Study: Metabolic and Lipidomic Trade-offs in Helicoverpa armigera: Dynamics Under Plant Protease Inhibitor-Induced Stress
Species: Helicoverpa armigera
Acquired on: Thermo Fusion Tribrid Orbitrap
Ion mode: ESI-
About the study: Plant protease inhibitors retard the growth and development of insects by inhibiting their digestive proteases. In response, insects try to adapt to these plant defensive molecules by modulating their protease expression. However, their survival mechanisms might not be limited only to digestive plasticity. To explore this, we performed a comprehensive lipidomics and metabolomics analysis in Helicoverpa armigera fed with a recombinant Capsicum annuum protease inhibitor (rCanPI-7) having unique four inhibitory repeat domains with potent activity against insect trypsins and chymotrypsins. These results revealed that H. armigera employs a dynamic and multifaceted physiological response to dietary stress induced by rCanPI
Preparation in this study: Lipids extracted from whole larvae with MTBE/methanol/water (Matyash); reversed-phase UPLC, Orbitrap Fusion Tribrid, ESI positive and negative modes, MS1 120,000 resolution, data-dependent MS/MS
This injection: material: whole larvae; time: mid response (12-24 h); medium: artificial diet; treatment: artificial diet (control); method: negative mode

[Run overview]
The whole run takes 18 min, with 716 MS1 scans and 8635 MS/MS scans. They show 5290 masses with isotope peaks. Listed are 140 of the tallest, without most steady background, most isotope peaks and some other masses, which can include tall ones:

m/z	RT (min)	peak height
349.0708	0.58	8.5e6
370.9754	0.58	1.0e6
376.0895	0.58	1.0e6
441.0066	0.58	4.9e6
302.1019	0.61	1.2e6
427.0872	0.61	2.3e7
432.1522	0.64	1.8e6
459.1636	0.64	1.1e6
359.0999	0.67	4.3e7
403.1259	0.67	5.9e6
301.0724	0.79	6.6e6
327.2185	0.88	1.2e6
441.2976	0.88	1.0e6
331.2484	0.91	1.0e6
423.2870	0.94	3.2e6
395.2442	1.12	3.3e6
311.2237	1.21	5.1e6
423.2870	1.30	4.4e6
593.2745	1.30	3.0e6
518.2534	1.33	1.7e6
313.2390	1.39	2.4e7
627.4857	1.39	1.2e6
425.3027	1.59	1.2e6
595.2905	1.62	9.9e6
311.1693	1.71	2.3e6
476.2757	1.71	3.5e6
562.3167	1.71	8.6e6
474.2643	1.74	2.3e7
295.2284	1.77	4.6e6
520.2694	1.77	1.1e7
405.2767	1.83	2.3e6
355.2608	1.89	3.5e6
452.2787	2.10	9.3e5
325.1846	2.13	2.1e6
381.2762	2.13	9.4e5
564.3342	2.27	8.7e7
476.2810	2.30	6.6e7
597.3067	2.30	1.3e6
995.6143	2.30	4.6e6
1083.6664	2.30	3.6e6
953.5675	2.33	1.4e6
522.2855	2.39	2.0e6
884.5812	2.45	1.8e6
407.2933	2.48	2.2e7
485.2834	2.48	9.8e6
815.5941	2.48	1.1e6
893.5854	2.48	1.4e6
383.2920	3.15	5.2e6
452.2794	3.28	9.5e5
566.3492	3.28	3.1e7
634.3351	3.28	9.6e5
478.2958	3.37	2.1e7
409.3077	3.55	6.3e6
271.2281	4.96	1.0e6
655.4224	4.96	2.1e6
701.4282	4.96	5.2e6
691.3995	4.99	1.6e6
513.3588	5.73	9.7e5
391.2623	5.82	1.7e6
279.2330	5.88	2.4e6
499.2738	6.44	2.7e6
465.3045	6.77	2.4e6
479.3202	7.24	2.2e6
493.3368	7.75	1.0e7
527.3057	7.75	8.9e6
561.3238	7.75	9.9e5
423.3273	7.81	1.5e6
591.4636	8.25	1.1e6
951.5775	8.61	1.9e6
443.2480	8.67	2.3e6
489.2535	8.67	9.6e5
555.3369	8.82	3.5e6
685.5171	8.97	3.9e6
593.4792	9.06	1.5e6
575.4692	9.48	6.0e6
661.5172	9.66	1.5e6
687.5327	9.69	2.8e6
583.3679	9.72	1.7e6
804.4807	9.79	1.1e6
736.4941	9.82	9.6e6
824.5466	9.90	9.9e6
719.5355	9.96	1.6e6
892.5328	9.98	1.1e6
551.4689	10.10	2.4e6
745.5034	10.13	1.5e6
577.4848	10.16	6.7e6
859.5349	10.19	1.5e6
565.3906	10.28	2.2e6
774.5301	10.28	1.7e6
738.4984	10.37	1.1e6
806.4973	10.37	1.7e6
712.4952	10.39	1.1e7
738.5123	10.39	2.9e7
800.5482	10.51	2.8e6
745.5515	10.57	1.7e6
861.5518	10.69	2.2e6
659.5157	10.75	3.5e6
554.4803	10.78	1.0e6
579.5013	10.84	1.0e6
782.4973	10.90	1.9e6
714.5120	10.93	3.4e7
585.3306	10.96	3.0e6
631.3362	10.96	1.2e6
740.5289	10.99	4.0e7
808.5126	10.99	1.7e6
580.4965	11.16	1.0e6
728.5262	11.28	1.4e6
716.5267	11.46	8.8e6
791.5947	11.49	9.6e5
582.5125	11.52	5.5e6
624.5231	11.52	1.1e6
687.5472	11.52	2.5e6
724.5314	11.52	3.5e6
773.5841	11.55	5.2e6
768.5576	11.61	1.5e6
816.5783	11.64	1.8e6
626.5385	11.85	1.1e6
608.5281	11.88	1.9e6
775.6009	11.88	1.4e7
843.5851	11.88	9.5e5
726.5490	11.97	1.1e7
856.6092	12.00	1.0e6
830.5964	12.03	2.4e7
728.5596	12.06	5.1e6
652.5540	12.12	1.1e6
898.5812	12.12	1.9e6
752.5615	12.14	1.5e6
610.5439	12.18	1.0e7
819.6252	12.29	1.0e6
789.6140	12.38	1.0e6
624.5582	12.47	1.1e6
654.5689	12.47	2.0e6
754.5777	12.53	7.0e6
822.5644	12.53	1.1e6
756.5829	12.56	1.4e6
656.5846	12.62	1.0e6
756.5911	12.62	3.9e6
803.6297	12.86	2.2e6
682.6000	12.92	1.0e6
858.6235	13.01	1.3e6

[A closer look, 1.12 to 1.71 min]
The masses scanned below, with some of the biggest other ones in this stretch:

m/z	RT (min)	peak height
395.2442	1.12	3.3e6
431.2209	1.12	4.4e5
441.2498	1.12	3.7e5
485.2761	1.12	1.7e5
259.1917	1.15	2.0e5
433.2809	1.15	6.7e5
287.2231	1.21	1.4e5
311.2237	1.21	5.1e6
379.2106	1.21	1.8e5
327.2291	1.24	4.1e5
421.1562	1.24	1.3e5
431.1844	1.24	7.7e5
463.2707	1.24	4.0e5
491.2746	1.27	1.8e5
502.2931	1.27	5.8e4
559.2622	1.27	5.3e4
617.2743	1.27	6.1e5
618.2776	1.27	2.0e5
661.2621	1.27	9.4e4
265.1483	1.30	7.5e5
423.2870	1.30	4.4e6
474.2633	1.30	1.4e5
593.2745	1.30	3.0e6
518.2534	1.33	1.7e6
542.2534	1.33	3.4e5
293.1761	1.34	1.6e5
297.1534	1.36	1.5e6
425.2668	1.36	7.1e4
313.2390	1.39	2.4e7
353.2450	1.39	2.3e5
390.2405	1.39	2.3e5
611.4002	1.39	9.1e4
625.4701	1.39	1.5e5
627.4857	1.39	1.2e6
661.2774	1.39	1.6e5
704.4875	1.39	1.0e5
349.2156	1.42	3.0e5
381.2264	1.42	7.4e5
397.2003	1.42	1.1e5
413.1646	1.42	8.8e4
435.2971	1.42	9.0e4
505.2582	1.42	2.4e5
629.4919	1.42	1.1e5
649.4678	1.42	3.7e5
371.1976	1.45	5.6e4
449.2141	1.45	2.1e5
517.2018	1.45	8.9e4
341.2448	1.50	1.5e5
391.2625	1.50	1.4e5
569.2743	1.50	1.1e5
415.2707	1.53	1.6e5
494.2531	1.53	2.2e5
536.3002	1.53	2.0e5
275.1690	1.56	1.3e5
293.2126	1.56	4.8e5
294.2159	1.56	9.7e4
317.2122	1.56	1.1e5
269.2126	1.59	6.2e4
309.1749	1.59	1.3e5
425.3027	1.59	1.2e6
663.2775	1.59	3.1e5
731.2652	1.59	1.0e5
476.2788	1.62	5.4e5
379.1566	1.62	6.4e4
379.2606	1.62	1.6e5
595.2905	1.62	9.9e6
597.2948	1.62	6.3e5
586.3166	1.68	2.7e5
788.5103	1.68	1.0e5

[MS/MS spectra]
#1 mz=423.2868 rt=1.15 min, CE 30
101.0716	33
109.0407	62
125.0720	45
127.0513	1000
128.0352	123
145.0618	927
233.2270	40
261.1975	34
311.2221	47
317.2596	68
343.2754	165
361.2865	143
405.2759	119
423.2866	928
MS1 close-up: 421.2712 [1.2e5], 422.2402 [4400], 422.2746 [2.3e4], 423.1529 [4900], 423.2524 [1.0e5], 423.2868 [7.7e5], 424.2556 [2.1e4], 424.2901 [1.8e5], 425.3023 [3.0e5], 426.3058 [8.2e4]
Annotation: Likely formula C23H40N2O5 ([M-H]-, ion C23H39N2O5-). Confidence 0.99. Class: Carboxylic acids and derivatives.

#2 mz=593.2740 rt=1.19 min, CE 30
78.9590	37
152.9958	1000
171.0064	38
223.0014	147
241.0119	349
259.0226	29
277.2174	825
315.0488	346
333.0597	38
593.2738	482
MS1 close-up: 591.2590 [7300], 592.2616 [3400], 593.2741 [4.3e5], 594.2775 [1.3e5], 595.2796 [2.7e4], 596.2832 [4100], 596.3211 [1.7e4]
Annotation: Fragment formulas: 277.2174 C18H29O2-, 152.9958 C3H6O5P-. LPI 18:3, C27H47O12P, [M-H]-; lysophosphatidylinositol by its class-specific fragments.

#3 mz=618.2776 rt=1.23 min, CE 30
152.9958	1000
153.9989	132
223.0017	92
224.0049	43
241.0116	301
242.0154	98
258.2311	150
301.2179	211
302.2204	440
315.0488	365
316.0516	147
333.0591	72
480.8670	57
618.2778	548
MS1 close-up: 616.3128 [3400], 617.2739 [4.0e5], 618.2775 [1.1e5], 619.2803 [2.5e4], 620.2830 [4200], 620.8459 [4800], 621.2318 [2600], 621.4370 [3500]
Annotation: Ion formula C29H46O12P-; adduct and structure open. Confidence 0.98. Class: Glycerophospholipids. What was isolated is the M+1 isotope of that ion.

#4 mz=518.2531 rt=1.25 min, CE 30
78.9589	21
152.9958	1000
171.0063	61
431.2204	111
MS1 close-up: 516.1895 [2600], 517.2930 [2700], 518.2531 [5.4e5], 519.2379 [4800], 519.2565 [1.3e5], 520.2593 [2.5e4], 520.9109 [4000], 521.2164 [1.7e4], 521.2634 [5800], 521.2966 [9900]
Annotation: [M-H]- of LPS 18:3, C24H42NO9P. Confidence 0.96.

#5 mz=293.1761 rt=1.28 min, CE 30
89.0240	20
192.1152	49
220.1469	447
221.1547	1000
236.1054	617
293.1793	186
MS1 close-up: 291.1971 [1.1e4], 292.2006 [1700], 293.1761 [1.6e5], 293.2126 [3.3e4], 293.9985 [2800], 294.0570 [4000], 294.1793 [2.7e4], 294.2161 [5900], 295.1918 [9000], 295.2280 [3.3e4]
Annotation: Level 4: C17H25O4-.

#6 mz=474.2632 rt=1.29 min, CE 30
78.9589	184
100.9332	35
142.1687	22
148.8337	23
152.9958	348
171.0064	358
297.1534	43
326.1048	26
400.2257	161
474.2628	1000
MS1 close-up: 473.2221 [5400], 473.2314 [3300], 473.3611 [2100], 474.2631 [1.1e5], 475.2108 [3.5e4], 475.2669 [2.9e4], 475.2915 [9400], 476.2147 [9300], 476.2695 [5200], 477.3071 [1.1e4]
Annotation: Fragment formulas: 400.2257 C20H35NO5P-, 171.0064 C3H8O6P-, 152.9958 C3H6O5P-, 78.9589 O3P-. Best ion formula, uncertain: C23H41NO7P-. Confidence 0.78. Class: Glycerophospholipids.

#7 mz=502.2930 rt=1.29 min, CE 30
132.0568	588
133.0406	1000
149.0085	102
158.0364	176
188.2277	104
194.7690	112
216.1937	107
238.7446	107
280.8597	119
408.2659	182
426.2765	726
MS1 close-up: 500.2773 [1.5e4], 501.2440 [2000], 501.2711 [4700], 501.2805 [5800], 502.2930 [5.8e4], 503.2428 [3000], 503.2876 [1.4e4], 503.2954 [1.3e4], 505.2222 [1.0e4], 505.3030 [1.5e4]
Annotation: Assigned ions: 426.2765 C25H36N3O3-, 133.0406 C7H5N2O-. Tentatively Axelopran, NC(=O)c1cccc(C2CC3CCC(C2)N3CCN(CC2CCCCC2)C(=O)C(O)CO)c1 (C26H39N3O4, [M+HCOO]-). Confidence 0.52.
Structure candidates for C26H39N3O4 [M+HCOO]-, most likely first:
  Axelopran, NC(=O)c1cccc(C2CC3CCC(C2)N3CCN(CC2CCCCC2)C(=O)C(O)CO)c1 (52%)
  not listed (48%)

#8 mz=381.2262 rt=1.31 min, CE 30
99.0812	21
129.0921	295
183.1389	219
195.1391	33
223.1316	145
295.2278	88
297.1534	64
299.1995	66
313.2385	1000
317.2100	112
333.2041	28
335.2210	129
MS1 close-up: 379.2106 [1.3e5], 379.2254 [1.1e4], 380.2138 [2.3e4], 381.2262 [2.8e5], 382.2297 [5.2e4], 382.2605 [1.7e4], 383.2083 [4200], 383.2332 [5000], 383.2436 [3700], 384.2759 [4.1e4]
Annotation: Ion formula C19H34NaO6-; adduct and structure open. Confidence 0.98. Class: Fatty Acyls. This ion alone may not settle the call.

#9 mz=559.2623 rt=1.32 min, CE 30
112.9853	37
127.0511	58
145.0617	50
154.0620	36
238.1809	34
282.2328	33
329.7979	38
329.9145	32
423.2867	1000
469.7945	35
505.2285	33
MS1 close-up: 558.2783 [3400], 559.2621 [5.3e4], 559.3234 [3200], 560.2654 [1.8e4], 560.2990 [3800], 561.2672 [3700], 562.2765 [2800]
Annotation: Tentative formulas, best first: C24H39N4O11-, score 0.20. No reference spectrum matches.

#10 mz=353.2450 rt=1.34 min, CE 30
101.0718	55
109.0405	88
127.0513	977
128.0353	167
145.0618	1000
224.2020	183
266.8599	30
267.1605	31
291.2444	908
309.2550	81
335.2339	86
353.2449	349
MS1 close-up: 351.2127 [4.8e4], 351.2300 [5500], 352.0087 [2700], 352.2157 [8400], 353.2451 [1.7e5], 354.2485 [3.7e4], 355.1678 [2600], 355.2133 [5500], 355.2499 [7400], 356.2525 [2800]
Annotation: Neutral losses: C5H7NO3 to 224.2020. Assigned ions: 145.0618 C5H9N2O3-, 127.0513 C5H7N2O2-. Tentatively the lipid FA 14:1 amide of glutamine (C19H34N2O4, [M-H]-). Confidence 0.64.

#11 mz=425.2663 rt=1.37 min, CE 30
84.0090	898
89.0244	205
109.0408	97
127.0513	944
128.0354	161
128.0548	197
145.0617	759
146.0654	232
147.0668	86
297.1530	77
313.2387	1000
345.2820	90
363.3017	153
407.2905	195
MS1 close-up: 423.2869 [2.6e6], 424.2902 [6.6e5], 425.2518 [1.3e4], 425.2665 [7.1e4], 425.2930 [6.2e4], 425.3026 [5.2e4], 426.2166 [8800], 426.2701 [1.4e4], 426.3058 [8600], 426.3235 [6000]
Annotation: Fragments: 313.2387 C18H33O4-, 145.0617 C5H9N2O3-, 127.0513 C5H7N2O2-, 84.0090 C3H2NO2-. Best ion formula, uncertain: C22H37N2O6-. Confidence 0.51. The spectrum may be mixed.

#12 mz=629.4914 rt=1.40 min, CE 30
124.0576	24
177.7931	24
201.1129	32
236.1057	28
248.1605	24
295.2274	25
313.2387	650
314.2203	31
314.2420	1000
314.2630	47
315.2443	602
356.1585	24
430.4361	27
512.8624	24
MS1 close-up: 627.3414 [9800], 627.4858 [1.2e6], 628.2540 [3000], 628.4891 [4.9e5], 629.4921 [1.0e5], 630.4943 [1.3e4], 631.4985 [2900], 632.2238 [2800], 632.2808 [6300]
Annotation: Best ion formula, uncertain: C36H67O8-. What was isolated is the M+2 isotope of that ion.

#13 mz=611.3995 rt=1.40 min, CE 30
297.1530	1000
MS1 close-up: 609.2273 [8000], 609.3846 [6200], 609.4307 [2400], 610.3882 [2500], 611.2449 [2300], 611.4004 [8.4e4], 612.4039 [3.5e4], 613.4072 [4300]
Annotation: Tentative formulas, best first: C36H56N2O4P-, score 0.14. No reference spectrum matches.

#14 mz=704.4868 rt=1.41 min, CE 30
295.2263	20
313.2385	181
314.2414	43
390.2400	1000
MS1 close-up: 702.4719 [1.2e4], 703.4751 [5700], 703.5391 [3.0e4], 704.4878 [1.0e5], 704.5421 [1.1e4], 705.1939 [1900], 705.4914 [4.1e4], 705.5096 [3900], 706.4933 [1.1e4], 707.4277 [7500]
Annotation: Tentative formulas, best first: C39H66N3O8-, score 0.42. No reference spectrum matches.

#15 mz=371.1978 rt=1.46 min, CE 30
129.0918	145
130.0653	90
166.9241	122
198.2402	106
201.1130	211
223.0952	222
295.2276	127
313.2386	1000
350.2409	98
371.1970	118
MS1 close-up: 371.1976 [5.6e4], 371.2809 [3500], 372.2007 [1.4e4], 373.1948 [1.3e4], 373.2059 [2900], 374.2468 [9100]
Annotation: Best ion formula, uncertain: C18H33ClNaO4-. This ion alone may not settle the call. Confidence 0.74.

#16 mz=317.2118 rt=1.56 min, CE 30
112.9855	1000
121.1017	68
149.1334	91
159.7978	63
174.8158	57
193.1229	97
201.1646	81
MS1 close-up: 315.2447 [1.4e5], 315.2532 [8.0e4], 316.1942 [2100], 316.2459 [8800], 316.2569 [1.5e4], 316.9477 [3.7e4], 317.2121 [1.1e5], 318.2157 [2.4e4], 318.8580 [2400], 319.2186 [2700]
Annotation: No formula scored well. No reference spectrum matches.

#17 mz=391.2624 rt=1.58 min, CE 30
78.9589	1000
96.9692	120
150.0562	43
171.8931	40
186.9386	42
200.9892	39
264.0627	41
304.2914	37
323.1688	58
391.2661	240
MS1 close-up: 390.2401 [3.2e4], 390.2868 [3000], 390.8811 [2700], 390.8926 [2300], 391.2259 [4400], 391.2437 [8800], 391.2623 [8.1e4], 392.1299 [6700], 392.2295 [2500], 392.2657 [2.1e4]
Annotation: Best ion formula, uncertain: C20H40O5P-. This scan alone may not settle the call. Confidence 0.82.
Structure candidates for C20H41O5P [M-H]-, most likely first:
  2-[(Z)-octadec-9-enoxy]ethyl dihydrogen phosphate, CCCCCCCCC=CCCCCCCCCOCCOP(=O)(O)O (10%)
  (5-pentadecyloxolan-2-yl)methyl dihydrogen phosphate, CCCCCCCCCCCCCCCC1CCC(COP(=O)(O)O)O1 (5%)
  [(Z)-1-ethoxyoctadec-9-enyl] dihydrogen phosphate, CCCCCCCCC=CCCCCCCCC(OCC)OP(=O)(O)O (3%)
  not listed (82%)

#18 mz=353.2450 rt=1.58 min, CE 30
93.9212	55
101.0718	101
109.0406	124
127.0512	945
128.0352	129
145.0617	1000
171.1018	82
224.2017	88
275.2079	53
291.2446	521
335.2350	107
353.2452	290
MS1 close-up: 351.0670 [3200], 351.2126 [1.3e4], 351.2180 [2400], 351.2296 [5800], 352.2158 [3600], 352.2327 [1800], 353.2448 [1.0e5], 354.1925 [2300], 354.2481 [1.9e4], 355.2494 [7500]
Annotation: Neutral losses: H2O to 335.2350. Tentatively the lipid FA 14:1 amide of glutamine (C19H34N2O4, [M-H]-). Confidence 0.64.

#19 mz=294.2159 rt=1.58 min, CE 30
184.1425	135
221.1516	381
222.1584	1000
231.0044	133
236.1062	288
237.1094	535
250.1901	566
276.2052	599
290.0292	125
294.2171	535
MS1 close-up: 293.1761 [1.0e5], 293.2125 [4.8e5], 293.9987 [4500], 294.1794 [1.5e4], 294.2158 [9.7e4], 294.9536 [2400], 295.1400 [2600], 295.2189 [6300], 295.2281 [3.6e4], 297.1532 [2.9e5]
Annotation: Neutral losses: H2O to 276.2052. Ion formula C18H29O3-; adduct and structure open. What was isolated is the M+1 isotope of that ion.

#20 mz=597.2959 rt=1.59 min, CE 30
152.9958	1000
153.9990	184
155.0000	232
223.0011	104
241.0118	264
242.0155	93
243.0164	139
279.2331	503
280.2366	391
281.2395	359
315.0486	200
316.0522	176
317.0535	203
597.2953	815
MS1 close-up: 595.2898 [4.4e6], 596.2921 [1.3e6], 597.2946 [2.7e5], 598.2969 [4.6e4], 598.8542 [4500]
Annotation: Best ion formula, uncertain: C27H48O12P-. Confidence 0.86. Class: Glycerophospholipids. What was isolated is the M+2 isotope of that ion.

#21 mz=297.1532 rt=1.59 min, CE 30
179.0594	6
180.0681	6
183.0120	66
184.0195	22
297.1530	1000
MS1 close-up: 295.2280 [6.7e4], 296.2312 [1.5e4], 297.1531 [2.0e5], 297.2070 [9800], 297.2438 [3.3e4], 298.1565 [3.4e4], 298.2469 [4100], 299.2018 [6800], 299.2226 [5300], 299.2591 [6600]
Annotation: Best ion formula, uncertain: C16H25O3S-. This scan alone may not settle the call. Confidence 0.72.
Structure candidates for C16H26O3S [M-H]-, most likely first:
  4-decylbenzenesulfonic acid, CCCCCCCCCCc1ccc(S(=O)(=O)O)cc1 (17%)
  4-decan-3-ylbenzenesulfonic acid, CCCCCCCC(CC)c1ccc(S(=O)(=O)O)cc1 (4%)
  4-(7-methylnonan-3-yl)benzenesulfonic acid, CCC(C)CCCC(CC)c1ccc(S(=O)(=O)O)cc1 (3%)
  not listed (76%)

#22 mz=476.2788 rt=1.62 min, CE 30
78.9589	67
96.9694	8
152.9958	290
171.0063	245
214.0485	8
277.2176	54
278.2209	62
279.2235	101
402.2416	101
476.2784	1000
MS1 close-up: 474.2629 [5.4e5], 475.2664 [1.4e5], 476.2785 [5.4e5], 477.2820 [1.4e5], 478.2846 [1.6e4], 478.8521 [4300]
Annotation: Best ion formula, uncertain: C23H43NO7P-. Confidence 0.74. Class: Glycerophospholipids.

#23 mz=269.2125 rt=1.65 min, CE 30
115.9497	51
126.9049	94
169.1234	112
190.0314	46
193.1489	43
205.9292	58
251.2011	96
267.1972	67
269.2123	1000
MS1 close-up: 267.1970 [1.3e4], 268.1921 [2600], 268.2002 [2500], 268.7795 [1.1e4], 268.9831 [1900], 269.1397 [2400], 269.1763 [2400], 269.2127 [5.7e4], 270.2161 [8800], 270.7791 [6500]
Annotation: Neutral losses: H2O to 251.2011. Assigned ions: 251.2011 C16H27O2-, 169.1234 C10H17O2-. Ion formula C16H29O3-; adduct and structure open.

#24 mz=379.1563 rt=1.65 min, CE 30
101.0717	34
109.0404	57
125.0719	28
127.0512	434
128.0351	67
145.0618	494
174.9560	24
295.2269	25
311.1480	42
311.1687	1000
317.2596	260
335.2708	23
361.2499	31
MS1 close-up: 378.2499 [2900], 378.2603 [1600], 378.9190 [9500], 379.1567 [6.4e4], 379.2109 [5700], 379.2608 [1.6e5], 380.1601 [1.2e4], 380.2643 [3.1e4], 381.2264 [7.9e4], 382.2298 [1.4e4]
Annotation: Best ion formula, uncertain: C18H28NaO5S-. This ion alone may not settle the call. Some main peaks are unassigned, so the spectrum may be mixed. The spectrum may be mixed.

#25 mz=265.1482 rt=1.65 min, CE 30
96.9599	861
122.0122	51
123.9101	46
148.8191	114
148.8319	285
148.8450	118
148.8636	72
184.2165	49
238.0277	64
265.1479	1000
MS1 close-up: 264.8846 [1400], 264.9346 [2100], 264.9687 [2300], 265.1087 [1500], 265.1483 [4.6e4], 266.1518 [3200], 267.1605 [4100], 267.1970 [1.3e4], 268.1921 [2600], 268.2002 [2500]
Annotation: Tentatively Dodecyl sulfate, CCCCCCCCCCCCOS(=O)(=O)O or a related isomer (C12H26O4S, [M-H]-). Confidence 0.63. Class: Organic sulfuric acids and derivatives.
Structure candidates for C12H26O4S [M-H]-, most likely first:
  Dodecyl sulfate, CCCCCCCCCCCCOS(=O)(=O)O (35%)
  not listed (65%)

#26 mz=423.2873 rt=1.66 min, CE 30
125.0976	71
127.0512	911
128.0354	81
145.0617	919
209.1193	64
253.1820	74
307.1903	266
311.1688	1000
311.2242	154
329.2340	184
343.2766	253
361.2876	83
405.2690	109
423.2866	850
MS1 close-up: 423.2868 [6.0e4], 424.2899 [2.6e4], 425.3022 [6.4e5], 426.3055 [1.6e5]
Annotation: Assigned ions: 145.0617 C5H9N2O3-, 127.0512 C5H7N2O2-. Likely formula C23H40N2O5 ([M-H]-, ion C23H39N2O5-). Confidence 0.85. Class: Carboxylic acids and derivatives.

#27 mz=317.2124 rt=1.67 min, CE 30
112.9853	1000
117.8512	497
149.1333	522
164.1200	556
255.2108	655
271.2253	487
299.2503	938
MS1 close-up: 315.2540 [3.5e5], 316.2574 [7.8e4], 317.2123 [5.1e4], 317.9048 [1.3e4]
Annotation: Ion formula C20H29O3-; adduct and structure open.

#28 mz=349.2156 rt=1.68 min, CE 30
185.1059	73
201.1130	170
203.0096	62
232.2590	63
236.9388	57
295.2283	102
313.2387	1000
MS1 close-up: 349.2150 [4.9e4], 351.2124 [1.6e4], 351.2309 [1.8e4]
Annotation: Neutral losses: HCl to 313.2387. Tentatively the lipid FA 18:1;O2 (C18H34O4, [M+Cl]-). Confidence 0.64.

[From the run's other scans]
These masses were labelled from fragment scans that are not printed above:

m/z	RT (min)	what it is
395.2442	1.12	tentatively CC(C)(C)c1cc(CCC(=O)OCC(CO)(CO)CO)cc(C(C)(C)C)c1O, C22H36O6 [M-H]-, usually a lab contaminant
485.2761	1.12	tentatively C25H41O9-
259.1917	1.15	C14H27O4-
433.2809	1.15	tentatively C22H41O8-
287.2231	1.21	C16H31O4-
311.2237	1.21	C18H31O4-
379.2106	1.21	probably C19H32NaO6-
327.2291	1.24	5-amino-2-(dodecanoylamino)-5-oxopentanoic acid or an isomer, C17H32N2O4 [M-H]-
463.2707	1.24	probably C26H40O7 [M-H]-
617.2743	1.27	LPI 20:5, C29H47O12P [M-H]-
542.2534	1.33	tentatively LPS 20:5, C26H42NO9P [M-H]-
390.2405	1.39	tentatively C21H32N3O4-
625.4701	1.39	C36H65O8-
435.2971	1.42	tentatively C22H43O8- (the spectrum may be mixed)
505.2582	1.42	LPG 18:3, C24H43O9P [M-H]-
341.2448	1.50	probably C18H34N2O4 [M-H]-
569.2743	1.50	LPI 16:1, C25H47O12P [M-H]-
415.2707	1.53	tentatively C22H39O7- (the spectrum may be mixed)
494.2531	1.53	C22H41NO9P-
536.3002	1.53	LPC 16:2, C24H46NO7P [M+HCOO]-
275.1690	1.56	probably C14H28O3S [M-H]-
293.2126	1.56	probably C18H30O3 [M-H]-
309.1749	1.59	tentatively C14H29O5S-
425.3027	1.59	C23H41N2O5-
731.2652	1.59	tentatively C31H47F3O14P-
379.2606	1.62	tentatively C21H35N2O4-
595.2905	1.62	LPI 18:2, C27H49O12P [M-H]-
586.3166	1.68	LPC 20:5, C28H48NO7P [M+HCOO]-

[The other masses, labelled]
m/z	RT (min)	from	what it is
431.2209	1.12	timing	probably [M+Cl]- of the molecule that gives 395.2442 (C22H36O6), usually a lab contaminant
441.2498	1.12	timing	probably [M+HCOO]- of the molecule that gives 395.2442 (C22H36O6), usually a lab contaminant
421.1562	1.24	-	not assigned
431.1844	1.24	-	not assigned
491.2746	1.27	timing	probably [M-H+HCOONa]- of the molecule that gives 423.2870 (C23H40N2O5)
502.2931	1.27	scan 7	tentatively Axelopran, C26H39N3O4 [M+HCOO]-
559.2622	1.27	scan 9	not assigned
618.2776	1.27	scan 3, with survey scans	probably an isotope peak of 617.2743
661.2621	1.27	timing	probably [M-H+HCOONa]- of the molecule that gives 593.2745 (LPI 18:3)
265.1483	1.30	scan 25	tentatively Dodecyl sulfate or an isomer, C12H26O4S [M-H]-, usually a lab contaminant
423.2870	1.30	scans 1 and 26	probably C23H40N2O5 [M-H]-
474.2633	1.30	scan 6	tentatively C23H41NO7P-
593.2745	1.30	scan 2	LPI 18:3, C27H47O12P [M-H]-
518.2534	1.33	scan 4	LPS 18:3, C24H42NO9P [M-H]-
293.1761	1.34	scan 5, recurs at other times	C17H25O4- (perhaps background, or a peak's tail)
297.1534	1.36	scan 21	tentatively C16H25O3S-
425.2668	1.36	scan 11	tentatively C22H37N2O6- (the spectrum may be mixed)
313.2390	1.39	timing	probably [M-H]- of the molecule that gives 349.2156 (tentatively FA 18:1;O2)
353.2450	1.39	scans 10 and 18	tentatively FA 14:1 amide of glutamine, C19H34N2O4 [M-H]-
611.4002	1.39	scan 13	not assigned
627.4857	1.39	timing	probably [2M-H]- of the molecule that gives 349.2156 (tentatively FA 18:1;O2)
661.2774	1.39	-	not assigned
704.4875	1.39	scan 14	not assigned
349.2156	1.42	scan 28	tentatively FA 18:1;O2, C18H34O4 [M+Cl]-
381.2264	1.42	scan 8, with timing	probably [M-H+HCOONa]- of the molecule that gives 349.2156 (tentatively FA 18:1;O2)
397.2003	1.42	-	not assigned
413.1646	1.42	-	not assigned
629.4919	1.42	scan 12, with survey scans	probably an isotope peak of 627.4857
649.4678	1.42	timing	probably [2M+Na-2H]- of the molecule that gives 349.2156 (tentatively FA 18:1;O2)
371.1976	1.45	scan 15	tentatively C18H33ClNaO4-
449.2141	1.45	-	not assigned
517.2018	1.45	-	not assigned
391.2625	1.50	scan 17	tentatively C20H40O5P-
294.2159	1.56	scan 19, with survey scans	probably an isotope peak of 293.2126
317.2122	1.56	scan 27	probably C20H29O3-
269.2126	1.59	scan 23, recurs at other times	probably C16H29O3- (perhaps background, or a peak's tail)
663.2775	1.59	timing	probably [M-H+HCOONa]- of the molecule that gives 595.2905 (LPI 18:2)
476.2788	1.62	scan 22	tentatively C23H43NO7P-
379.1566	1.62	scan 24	tentatively C18H28NaO5S- (the spectrum may be mixed)
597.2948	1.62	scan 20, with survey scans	probably an isotope peak of 595.2905
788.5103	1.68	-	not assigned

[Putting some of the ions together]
- At 1.12 min, 3 masses probably come from one molecule, tentatively CC(C)(C)c1cc(CCC(=O)OCC(CO)(CO)CO)cc(C(C)(C)C)c1O (C22H36O6), usually a lab contaminant: 395.2442 [M-H]-, 441.2498 [M+HCOO]- and 431.2209 [M+Cl]-.
- At 1.30 min, 2 masses probably come from one molecule, LPI 18:3 (C27H47O12P): 593.2745 [M-H]- and 661.2621 [M-H+HCOONa]-.
- At 1.30 min, 2 masses probably come from one molecule, C23H40N2O5: 423.2870 [M-H]- and 491.2746 [M-H+HCOONa]-.
- At 1.42 min, 5 masses probably come from one molecule, tentatively FA 18:1;O2 (C18H34O4): 349.2156 [M+Cl]-, 313.2390 [M-H]-, 381.2264 [M-H+HCOONa]-, 627.4857 [2M-H]- and 649.4678 [2M+Na-2H]-.
- At 1.62 min, 2 masses probably come from one molecule, LPI 18:2 (C27H49O12P): 595.2905 [M-H]- and 663.2775 [M-H+HCOONa]-.